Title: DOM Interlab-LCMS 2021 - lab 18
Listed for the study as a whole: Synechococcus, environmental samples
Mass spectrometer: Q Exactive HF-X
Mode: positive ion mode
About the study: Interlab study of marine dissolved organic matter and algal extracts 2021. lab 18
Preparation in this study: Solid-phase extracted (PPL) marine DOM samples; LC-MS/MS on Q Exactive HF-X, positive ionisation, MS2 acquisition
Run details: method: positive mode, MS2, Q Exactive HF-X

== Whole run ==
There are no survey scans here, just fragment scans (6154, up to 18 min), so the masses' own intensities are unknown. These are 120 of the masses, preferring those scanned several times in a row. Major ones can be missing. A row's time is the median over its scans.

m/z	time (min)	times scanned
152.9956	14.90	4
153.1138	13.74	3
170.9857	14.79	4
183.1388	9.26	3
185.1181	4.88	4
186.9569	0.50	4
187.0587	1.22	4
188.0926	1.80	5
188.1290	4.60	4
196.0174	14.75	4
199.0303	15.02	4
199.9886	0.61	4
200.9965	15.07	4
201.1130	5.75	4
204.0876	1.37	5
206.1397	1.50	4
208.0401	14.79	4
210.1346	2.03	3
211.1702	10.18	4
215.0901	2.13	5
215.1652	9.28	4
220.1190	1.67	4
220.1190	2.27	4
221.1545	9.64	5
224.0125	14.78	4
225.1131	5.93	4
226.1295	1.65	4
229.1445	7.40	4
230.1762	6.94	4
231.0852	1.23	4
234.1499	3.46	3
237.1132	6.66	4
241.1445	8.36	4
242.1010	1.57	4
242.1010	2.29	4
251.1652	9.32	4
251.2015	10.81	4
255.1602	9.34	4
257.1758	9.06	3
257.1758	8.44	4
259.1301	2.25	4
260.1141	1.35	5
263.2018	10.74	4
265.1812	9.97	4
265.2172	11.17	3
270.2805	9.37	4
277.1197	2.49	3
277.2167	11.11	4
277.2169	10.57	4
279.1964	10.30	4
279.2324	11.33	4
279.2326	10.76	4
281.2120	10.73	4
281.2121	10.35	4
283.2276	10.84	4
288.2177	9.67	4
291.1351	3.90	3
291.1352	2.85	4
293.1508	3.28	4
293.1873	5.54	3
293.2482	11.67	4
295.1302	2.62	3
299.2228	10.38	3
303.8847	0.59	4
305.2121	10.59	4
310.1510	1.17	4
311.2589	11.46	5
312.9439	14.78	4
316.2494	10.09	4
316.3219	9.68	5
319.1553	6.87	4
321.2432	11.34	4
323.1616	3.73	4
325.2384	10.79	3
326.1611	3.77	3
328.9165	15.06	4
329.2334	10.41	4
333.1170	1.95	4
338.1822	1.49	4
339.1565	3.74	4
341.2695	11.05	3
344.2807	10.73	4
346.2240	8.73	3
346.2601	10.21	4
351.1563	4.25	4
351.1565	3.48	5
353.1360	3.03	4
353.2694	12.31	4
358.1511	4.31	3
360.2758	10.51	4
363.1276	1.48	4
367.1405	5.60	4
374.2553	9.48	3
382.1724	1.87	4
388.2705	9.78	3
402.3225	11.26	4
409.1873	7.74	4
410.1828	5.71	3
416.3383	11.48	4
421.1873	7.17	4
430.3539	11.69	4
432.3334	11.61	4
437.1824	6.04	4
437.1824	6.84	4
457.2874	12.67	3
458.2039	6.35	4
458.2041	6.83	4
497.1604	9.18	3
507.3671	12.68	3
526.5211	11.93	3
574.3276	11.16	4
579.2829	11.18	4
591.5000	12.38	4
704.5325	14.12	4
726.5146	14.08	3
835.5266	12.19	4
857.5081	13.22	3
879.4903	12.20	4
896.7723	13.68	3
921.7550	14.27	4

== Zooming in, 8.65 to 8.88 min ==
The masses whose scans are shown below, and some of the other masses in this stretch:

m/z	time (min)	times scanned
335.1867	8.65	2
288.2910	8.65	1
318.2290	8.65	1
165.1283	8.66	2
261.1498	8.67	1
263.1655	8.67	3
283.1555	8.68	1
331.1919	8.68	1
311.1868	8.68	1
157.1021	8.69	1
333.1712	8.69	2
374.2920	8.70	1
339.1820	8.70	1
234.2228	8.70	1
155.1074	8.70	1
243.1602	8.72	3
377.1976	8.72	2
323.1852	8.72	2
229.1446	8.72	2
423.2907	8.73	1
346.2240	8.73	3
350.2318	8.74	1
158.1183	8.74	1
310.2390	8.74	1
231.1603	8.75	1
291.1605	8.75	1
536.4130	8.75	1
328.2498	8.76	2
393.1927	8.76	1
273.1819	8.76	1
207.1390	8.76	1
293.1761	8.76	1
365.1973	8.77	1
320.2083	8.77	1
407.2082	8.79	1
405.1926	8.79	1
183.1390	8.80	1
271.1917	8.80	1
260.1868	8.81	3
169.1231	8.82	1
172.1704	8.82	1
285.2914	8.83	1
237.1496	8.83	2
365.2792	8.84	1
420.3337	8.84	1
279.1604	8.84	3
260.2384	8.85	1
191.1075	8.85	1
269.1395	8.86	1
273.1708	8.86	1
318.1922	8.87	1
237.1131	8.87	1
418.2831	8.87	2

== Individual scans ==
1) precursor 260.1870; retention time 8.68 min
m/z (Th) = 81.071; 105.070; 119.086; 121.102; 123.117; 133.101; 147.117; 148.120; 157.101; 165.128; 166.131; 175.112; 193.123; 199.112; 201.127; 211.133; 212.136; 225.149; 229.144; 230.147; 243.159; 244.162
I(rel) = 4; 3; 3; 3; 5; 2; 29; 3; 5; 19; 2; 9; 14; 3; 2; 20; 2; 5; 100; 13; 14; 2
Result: Composition C13H26NO4+; not identified further. (p = 1.00).
Peak assignments:
  243.159 C13H23O4+ (NH3 lost)
  229.144 C12H21O4+ (CH5N lost)
  225.149 C13H21O3+ (H2O + NH3 lost)
  211.133 C12H19O3+
  193.123 C12H17O2+
  175.112 C12H15O+
  165.128 C11H17O+
  157.101 C12H13+
  147.117 C11H15+
  123.117 C9H15+
  81.071 C6H9+

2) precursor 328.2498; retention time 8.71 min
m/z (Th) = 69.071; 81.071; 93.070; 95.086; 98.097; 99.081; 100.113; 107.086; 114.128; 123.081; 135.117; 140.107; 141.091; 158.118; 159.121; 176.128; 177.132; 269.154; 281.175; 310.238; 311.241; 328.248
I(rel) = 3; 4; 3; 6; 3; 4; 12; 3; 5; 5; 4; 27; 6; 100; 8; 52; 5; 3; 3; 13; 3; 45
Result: C18H33NO4, [M+H]+: CC(C)CC1NC(=O)CCCCCCCC(C)OC(=O)CC1O or an isomer (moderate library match).
Peak assignments:
  328.248 precursor
  310.238 C18H32NO3+ (H2O lost)
  176.128 C8H18NO3+
  158.118 C8H16NO2+
  140.107 C8H14NO+
  135.117 C10H15+
  123.081 C8H11O+
  107.086 C8H11+

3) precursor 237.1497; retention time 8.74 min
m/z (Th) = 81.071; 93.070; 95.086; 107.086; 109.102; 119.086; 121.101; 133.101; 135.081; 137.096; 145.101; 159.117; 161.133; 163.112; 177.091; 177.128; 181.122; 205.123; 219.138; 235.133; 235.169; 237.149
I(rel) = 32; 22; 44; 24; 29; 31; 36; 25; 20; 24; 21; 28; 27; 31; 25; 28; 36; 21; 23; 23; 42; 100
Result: Likely formula C14H20O3 ([M+H]+, ion C14H21O3+). (p = 0.91).
Peak assignments:
  237.149 precursor
  219.138 C14H19O2+ (H2O lost)
  205.123 C13H17O2+ (CH4O lost)
  181.122 C11H17O2+ (C3H4O lost)
  177.128 C12H17O+ (C2H4O2 lost)
  177.091 C11H13O2+ (C3H8O lost)
  163.112 C11H15O+ (C3H6O2 lost)
  161.133 C12H17+ (C2H4O3 lost)
  159.117 C12H15+ (C2H6O3 lost)
  145.101 C11H13+ (C3H8O3 lost)
  137.096 C9H13O+
  135.081 C9H11O+
  133.101 C10H13+
  119.086 C9H11+
  109.102 C8H13+
  107.086 C8H11+
  95.086 C7H11+
  93.070 C7H9+
  81.071 C6H9+

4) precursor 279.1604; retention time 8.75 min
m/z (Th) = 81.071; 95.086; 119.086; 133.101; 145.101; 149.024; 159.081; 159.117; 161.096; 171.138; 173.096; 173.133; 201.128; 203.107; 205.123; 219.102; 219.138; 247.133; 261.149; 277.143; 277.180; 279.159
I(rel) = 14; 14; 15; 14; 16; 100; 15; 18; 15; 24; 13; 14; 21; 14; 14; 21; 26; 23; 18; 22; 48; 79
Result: Likely formula C16H22O4 ([M+H]+, ion C16H23O4+). (p = 0.94).
Peak assignments:
  279.159 precursor
  261.149 C16H21O3+ (H2O lost)
  247.133 C15H19O3+ (CH4O lost)
  219.138 C14H19O2+ (C2H4O2 lost)
  219.102 C13H15O3+ (C3H8O lost)
  205.123 C13H17O2+ (C3H6O2 lost)
  203.107 C13H15O2+ (C3H8O2 lost)
  201.128 C14H17O+ (C2H6O3 lost)
  173.133 C13H17+
  173.096 C12H13O+
  171.138 C10H19O2+
  161.096 C11H13O+
  159.117 C12H15+
  159.081 C11H11O+
  149.024 C8H5O3+
  145.101 C11H13+
  133.101 C10H13+
  119.086 C9H11+
  95.086 C7H11+
  81.071 C6H9+

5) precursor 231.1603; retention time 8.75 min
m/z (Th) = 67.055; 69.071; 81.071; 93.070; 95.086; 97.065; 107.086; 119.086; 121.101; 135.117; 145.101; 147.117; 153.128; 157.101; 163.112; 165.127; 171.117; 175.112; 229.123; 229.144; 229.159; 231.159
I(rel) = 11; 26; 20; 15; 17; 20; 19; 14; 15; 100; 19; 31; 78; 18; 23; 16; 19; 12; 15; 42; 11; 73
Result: Likely formula C12H22O4 ([M+H]+, ion C12H23O4+). (p = 0.95).
Peak assignments:
  231.159 precursor
  165.127 C11H17O+
  163.112 C11H15O+
  153.128 C10H17O+ (C2H6O3 lost)
  147.117 C11H15+
  145.101 C11H13+
  135.117 C10H15+
  119.086 C9H11+
  107.086 C8H11+
  97.065 C6H9O+
  95.086 C7H11+
  93.070 C7H9+
  81.071 C6H9+
  69.071 C5H9+
  67.055 C5H7+

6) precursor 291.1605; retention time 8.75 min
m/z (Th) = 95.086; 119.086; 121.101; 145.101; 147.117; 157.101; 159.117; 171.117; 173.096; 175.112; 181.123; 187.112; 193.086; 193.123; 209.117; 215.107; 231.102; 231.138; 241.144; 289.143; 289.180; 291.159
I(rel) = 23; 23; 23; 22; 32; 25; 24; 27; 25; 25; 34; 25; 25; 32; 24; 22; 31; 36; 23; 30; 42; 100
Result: Likely formula C17H22O4 ([M+H]+, ion C17H23O4+). (p = 0.87).
Peak assignments:
  291.159 precursor
  241.144 C13H21O4+ (C4H2 lost)
  231.138 C15H19O2+ (C2H4O2 lost)
  231.102 C14H15O3+ (C3H8O lost)
  215.107 C14H15O2+ (C3H8O2 lost)
  209.117 C12H17O3+ (C5H6O lost)
  193.123 C12H17O2+ (C5H6O2 lost)
  193.086 C11H13O3+ (C6H10O lost)
  187.112 C13H15O+
  181.123 C11H17O2+
  175.112 C12H15O+
  173.096 C12H13O+
  171.117 C13H15+
  159.117 C12H15+
  157.101 C12H13+
  147.117 C11H15+
  145.101 C11H13+
  119.086 C9H11+
  95.086 C7H11+

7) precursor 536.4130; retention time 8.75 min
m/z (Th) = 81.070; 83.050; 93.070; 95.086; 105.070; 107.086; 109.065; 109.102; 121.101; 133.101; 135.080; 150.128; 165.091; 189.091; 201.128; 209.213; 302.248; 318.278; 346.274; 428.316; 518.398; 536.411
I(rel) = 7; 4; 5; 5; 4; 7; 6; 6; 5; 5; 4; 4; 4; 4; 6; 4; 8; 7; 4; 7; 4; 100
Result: Best ion formula, uncertain: C35H54NO3+. (p = 0.56).
Peak assignments:
  536.411 precursor
  518.398 C35H52NO2+ (H2O lost)
  428.316 C27H42NO3+
  346.274 C22H36NO2+
  302.248 C20H32NO+
  201.128 C14H17O+
  189.091 C12H13O2+
  165.091 C10H13O2+
  150.128 C10H16N+
  135.080 C9H11O+
  133.101 C10H13+
  109.102 C8H13+
  109.065 C7H9O+
  107.086 C8H11+
  105.070 C8H9+
  95.086 C7H11+
  93.070 C7H9+
  83.050 C5H7O+
  81.070 C6H9+

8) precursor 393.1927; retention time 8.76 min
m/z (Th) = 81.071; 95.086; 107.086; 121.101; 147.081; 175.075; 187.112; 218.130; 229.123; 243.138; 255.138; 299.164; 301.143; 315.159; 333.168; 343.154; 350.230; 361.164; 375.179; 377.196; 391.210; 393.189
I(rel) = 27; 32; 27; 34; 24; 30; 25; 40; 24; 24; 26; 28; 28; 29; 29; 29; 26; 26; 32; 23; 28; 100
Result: Best ion formula, uncertain: C21H29O7+. (p = 0.84).
Peak assignments:
  393.189 precursor
  375.179 C21H27O6+ (H2O lost)
  361.164 C20H25O6+ (CH4O lost)
  343.154 C20H23O5+
  315.159 C19H23O4+ (C2H6O3 lost)
  301.143 C18H21O4+ (C3H8O3 lost)
  299.164 C19H23O3+ (C2H6O4 lost)
  255.138 C17H19O2+
  243.138 C16H19O2+
  229.123 C15H17O2+
  218.130 C14H18O2+•
  187.112 C13H15O+
  175.075 C11H11O2+
  147.081 C10H11O+
  107.086 C8H11+
  95.086 C7H11+
  81.071 C6H9+

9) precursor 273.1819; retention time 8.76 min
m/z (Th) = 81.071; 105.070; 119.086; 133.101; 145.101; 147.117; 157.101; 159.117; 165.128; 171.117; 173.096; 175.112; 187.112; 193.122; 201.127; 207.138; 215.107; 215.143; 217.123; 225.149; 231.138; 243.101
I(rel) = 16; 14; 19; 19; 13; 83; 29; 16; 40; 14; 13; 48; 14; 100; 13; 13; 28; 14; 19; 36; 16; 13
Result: Low-mass fragments fit 147.117 C11H15+, 133.101 C10H13+, 119.086 C9H11+, 105.070 C8H9+, 81.071 C6H9+. Candidate ion formulas, none certain: C13H25N2O4+, score 0.32.

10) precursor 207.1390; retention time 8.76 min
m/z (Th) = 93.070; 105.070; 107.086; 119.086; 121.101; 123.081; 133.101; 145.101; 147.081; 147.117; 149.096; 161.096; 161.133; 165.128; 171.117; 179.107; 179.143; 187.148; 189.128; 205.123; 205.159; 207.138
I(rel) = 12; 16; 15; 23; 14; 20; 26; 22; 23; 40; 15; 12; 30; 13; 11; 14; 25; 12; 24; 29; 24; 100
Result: Composition C13H19O2+; not identified further. (p = 1.00).
Peak assignments:
  207.138 precursor
  189.128 C13H17O+ (H2O lost)
  179.143 C12H19O+ (CO lost)
  179.107 C11H15O2+ (C2H4 lost)
  171.117 C13H15+ (2 H2O lost)
  165.128 C11H17O+ (C2H2O lost)
  161.133 C12H17+ (CH2O2 lost)
  161.096 C11H13O+ (C2H6O lost)
  149.096 C10H13O+ (C3H6O lost)
  147.117 C11H15+ (C2H4O2 lost)
  147.081 C10H11O+ (C3H8O lost)
  145.101 C11H13+ (C2H6O2 lost)
  133.101 C10H13+ (C3H6O2 lost)
  123.081 C8H11O+ (C5H8O lost)
  119.086 C9H11+ (C4H8O2 lost)
  107.086 C8H11+
  105.070 C8H9+
  93.070 C7H9+

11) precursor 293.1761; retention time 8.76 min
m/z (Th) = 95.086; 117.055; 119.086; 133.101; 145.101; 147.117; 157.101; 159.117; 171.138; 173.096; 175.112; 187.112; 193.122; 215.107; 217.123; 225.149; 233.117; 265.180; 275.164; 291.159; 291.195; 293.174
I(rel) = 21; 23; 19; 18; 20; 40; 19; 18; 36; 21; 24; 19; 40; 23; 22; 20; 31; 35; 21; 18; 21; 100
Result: Likely formula C17H24O4 ([M+H]+, ion C17H25O4+). (p = 0.83).
Peak assignments:
  293.174 precursor
  275.164 C17H23O3+ (H2O lost)
  265.180 C16H25O3+ (CO lost)
  233.117 C14H17O3+ (C3H8O lost)
  225.149 C13H21O3+ (C4H4O lost)
  217.123 C14H17O2+ (C3H8O2 lost)
  215.107 C14H15O2+
  193.122 C12H17O2+
  187.112 C13H15O+
  175.112 C12H15O+
  173.096 C12H13O+
  171.138 C10H19O2+
  159.117 C12H15+
  157.101 C12H13+
  147.117 C11H15+
  145.101 C11H13+
  133.101 C10H13+
  119.086 C9H11+
  117.055 C5H9O3+
  95.086 C7H11+

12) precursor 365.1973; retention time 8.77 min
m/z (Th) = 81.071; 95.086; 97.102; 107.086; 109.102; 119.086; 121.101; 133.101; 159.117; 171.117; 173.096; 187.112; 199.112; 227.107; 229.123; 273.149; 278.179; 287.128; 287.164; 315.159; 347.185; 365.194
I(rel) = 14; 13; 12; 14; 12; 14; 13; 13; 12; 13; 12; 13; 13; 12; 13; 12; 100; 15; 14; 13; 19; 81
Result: Low-mass fragments fit 171.117 C13H15+, 159.117 C12H15+, 133.101 C10H13+, 119.086 C9H11+, 109.102 C8H13+, 107.086 C8H11+, 97.102 C7H13+, 95.086 C7H11+, 81.071 C6H9+.

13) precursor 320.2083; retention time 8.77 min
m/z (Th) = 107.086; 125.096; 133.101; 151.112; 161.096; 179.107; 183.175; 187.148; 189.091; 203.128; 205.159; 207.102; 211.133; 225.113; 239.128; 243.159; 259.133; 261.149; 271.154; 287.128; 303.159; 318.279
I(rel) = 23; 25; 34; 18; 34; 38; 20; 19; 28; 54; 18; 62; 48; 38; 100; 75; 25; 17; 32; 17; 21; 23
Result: Likely formula C15H26O6 ([M+NH4]+, ion C15H30NO6+). (p = 0.91).
Peak assignments:
  271.154 C14H23O5+
  243.159 C13H23O4+ (C2H7NO2 lost)
  239.128 C13H19O4+
  225.113 C12H17O4+
  211.133 C12H19O3+
  207.102 C12H15O3+
  205.159 C14H21O+
  203.128 C10H19O4+
  189.091 C12H13O2+
  187.148 C14H19+
  183.175 C12H23O+
  161.096 C11H13O+
  151.112 C10H15O+
  133.101 C10H13+
  125.096 C8H13O+
  107.086 C8H11+

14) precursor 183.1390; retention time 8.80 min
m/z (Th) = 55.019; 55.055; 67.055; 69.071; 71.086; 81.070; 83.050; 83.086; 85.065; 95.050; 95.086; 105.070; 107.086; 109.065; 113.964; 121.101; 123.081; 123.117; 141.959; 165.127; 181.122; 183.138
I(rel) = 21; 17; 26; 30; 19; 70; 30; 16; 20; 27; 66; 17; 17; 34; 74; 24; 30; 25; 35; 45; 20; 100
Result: Likely formula C11H18O2 ([M+H]+, ion C11H19O2+). (p = 0.72).
Peak assignments:
  183.138 precursor
  165.127 C11H17O+ (H2O lost)
  123.117 C9H15+ (C2H4O2 lost)
  123.081 C8H11O+ (C3H8O lost)
  109.065 C7H9O+ (C4H10O lost)
  107.086 C8H11+ (C3H8O2 lost)
  105.070 C8H9+
  95.086 C7H11+ (C4H8O2 lost)
  95.050 C6H7O+ (C5H12O lost)
  85.065 C5H9O+ (C6H10O lost)
  83.086 C6H11+
  83.050 C5H7O+
  81.070 C6H9+
  71.086 C5H11+
  69.071 C5H9+
  67.055 C5H7+
  55.055 C4H7+
  55.019 C3H3O+

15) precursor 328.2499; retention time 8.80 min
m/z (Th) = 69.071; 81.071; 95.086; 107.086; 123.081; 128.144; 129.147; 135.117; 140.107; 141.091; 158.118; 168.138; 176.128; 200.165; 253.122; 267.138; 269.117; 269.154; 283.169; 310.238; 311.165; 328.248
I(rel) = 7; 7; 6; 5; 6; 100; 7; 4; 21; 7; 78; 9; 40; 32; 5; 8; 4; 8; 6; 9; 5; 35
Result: [M+H]+ of C18H33NO4; a weak lead is CC(C)CC1NC(=O)CCCCCCCC(C)OC(=O)CC1O or something close to it. (p = 0.57).
Peak assignments:
  328.248 precursor
  310.238 C18H32NO3+ (H2O lost)
  200.165 C11H22NO2+
  176.128 C8H18NO3+
  168.138 C10H18NO+
  158.118 C8H16NO2+
  141.091 C8H13O2+
  140.107 C8H14NO+
  135.117 C10H15+
  128.144 C8H18N+
  123.081 C8H11O+
  107.086 C8H11+
  95.086 C7H11+
  81.071 C6H9+
  69.071 C5H9+

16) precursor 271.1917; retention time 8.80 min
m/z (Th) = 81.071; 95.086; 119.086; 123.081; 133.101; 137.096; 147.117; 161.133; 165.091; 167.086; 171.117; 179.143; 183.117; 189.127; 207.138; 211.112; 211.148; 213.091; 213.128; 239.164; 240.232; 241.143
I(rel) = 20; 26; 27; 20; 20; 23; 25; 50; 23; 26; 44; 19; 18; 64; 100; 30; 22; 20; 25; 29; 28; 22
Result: Likely formula C15H26O4 ([M+H]+, ion C15H27O4+). (p = 0.96).
Peak assignments:
  241.143 C13H21O4+ (C2H6 lost)
  239.164 C14H23O3+ (CH4O lost)
  207.138 C13H19O2+
  189.127 C13H17O+
  183.117 C14H15+
  179.143 C12H19O+ (C3H8O3 lost)
  171.117 C13H15+
  161.133 C12H17+
  147.117 C11H15+
  137.096 C9H13O+
  133.101 C10H13+
  123.081 C8H11O+
  119.086 C9H11+
  95.086 C7H11+
  81.071 C6H9+

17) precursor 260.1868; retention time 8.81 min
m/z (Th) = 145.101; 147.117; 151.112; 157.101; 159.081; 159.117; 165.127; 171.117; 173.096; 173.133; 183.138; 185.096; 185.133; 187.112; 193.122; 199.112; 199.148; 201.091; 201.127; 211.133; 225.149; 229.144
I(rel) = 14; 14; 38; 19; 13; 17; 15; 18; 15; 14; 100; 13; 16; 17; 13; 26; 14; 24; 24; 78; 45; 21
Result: Likely formula C13H22O4 ([M+NH4]+, ion C13H26NO4+). (p = 0.98).
Peak assignments:
  229.144 C12H21O4+ (CH5N lost)
  225.149 C13H21O3+ (H2O + NH3 lost)
  211.133 C12H19O3+
  193.122 C12H17O2+
  183.138 C11H19O2+ (C2H7NO2 lost)
  171.117 C13H15+
  165.127 C11H17O+
  159.117 C12H15+
  157.101 C12H13+
  151.112 C10H15O+
  147.117 C11H15+
  145.101 C11H13+

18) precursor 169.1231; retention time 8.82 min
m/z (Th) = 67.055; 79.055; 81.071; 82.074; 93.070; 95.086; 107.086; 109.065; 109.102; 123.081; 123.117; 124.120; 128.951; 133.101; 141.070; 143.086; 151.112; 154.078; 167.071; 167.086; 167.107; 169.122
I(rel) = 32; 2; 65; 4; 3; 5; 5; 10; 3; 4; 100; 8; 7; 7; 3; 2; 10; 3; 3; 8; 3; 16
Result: Composition C10H17O2+; not identified further. (p = 1.00).
Peak assignments:
  169.122 precursor
  151.112 C10H15O+ (H2O lost)
  133.101 C10H13+ (2 H2O lost)
  123.117 C9H15+ (CH2O2 lost)
  109.065 C7H9O+ (C3H8O lost)
  107.086 C8H11+ (C2H6O2 lost)
  95.086 C7H11+ (C3H6O2 lost)
  81.071 C6H9+ (C4H8O2 lost)
  67.055 C5H7+

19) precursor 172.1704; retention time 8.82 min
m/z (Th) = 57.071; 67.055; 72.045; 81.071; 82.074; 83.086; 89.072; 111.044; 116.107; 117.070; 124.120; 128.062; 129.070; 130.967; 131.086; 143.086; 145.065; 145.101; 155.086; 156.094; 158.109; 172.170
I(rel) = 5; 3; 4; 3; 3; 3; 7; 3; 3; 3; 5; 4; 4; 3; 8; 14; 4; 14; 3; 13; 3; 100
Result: Likely formula C10H21NO ([M+H]+, ion C10H22NO+).

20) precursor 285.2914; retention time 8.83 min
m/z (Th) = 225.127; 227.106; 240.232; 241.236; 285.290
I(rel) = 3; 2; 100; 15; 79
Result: [M+H]+ of C17H36N2O; probably N-[3-(Dimethylamino)propyl]dodecanamide, CCCCCCCCCCCC(=O)NCCCN(C)C or a near isomer. (p = 0.88). Likely class: Fatty Acyls.
Peak assignments:
  285.290 precursor
  240.232 C15H30NO+ (C2H7N lost)

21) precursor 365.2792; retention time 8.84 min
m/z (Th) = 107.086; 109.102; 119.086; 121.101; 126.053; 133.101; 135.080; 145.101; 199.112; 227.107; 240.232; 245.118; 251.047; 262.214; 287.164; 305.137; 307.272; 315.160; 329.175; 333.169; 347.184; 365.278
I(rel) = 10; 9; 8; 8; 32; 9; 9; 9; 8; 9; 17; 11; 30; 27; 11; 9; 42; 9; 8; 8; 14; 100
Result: Low-mass fragments fit 145.101 C11H13+, 133.101 C10H13+, 119.086 C9H11+, 109.102 C8H13+, 107.086 C8H11+.

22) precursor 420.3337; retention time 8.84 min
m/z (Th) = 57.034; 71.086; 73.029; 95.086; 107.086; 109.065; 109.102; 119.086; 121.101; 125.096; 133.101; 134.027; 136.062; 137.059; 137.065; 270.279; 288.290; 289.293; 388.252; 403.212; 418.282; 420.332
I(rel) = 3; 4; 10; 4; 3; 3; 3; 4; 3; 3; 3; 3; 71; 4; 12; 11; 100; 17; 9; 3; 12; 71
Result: Best ion formula, uncertain: C22H46NO6+. This scan alone may not settle the call.

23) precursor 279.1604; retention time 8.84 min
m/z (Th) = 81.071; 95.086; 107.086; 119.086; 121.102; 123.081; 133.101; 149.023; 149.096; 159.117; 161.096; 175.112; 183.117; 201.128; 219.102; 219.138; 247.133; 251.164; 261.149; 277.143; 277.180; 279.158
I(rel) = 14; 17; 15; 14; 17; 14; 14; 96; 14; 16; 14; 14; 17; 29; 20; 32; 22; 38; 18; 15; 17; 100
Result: Composition C16H23O4+; not identified further. (p = 1.00).
Peak assignments:
  279.158 precursor
  261.149 C16H21O3+ (H2O lost)
  251.164 C15H23O3+ (CO lost)
  247.133 C15H19O3+ (CH4O lost)
  219.138 C14H19O2+ (C2H4O2 lost)
  219.102 C13H15O3+ (C3H8O lost)
  201.128 C14H17O+ (C2H6O3 lost)
  183.117 C14H15+
  175.112 C12H15O+
  161.096 C11H13O+
  159.117 C12H15+
  149.096 C10H13O+
  149.023 C8H5O3+
  133.101 C10H13+
  123.081 C8H11O+
  119.086 C9H11+
  107.086 C8H11+
  95.086 C7H11+
  81.071 C6H9+

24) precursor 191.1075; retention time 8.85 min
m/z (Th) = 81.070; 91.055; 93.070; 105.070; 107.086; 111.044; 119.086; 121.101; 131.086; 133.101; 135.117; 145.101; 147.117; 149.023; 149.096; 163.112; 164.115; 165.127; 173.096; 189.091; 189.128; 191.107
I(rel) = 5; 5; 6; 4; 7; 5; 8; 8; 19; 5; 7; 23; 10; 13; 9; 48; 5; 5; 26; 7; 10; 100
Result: Composition C12H15O2+; not identified further. (p = 1.00).
Peak assignments:
  191.107 precursor
  173.096 C12H13O+ (H2O lost)
  163.112 C11H15O+ (CO lost)
  149.096 C10H13O+ (C2H2O lost)
  147.117 C11H15+ (CO2 lost)
  145.101 C11H13+ (CH2O2 lost)
  135.117 C10H15+ (C2O2 lost)
  133.101 C10H13+ (C2H2O2 lost)
  131.086 C10H11+ (C2H4O2 lost)
  119.086 C9H11+ (C3H4O2 lost)
  111.044 C6H7O2+ (C6H8 lost)
  107.086 C8H11+ (C4H4O2 lost)
  105.070 C8H9+ (C4H6O2 lost)
  93.070 C7H9+ (C5H6O2 lost)
  91.055 C7H7+
  81.070 C6H9+

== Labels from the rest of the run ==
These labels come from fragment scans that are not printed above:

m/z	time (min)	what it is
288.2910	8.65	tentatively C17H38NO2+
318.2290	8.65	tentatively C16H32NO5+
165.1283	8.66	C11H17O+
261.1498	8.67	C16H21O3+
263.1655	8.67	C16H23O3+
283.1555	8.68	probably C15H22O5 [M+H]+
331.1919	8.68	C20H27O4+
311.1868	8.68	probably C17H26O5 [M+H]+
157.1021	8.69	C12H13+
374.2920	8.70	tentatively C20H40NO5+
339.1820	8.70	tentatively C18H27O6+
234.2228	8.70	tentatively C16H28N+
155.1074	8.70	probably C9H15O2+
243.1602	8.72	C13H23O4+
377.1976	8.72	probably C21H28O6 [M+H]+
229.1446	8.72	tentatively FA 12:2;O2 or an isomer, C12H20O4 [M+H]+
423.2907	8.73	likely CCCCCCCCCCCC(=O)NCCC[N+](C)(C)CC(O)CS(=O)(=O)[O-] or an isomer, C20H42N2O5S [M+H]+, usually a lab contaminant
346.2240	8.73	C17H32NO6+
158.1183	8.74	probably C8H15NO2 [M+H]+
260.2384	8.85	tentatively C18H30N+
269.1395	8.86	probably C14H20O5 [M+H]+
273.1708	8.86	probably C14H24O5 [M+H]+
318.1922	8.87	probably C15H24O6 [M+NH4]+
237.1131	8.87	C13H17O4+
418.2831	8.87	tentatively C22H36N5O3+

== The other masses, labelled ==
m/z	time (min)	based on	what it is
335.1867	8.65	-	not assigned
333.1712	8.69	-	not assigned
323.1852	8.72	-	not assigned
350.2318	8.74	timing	probably [M+Na]+ of the molecule that gives 328.2498 (tentatively CC(C)CC1NC(=O)CCCCCCCC(C)OC(=O)CC1O or an isomer)
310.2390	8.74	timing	probably [M+H-H2O]+ of the molecule that gives 328.2498 (tentatively CC(C)CC1NC(=O)CCCCCCCC(C)OC(=O)CC1O or an isomer)
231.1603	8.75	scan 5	probably C12H22O4 [M+H]+
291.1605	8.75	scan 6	probably C17H22O4 [M+H]+
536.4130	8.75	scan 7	tentatively C35H54NO3+
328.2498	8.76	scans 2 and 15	tentatively CC(C)CC1NC(=O)CCCCCCCC(C)OC(=O)CC1O or an isomer, C18H33NO4 [M+H]+
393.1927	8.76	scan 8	tentatively C21H29O7+
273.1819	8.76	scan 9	not assigned
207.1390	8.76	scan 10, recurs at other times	C13H19O2+ (perhaps background, or a peak's tail)
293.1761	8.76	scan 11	probably C17H24O4 [M+H]+
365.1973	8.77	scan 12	not assigned
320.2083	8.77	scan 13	probably C15H26O6 [M+NH4]+
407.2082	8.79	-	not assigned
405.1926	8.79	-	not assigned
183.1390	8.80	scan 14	probably C11H18O2 [M+H]+
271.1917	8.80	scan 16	probably C15H26O4 [M+H]+
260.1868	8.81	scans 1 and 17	probably C13H22O4 [M+NH4]+
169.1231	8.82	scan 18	C10H17O2+
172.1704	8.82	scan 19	probably C10H21NO [M+H]+
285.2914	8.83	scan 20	likely N-[3-(Dimethylamino)propyl]dodecanamide or an isomer, C17H36N2O [M+H]+, usually a lab contaminant
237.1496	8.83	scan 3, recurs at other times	probably C14H20O3 [M+H]+ (perhaps background, or a peak's tail)
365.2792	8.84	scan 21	not assigned
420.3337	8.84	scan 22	tentatively C22H46NO6+
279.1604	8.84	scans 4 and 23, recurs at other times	probably C16H22O4 [M+H]+ (perhaps background, or a peak's tail)
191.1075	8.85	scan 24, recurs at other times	C12H15O2+ (perhaps background, or a peak's tail)

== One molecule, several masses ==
- At 8.76 min, 3 masses probably come from one molecule, tentatively CC(C)CC1NC(=O)CCCCCCCC(C)OC(=O)CC1O or an isomer (C18H33NO4): 328.2498 [M+H]+, 350.2318 [M+Na]+ and 310.2390 [M+H-H2O]+.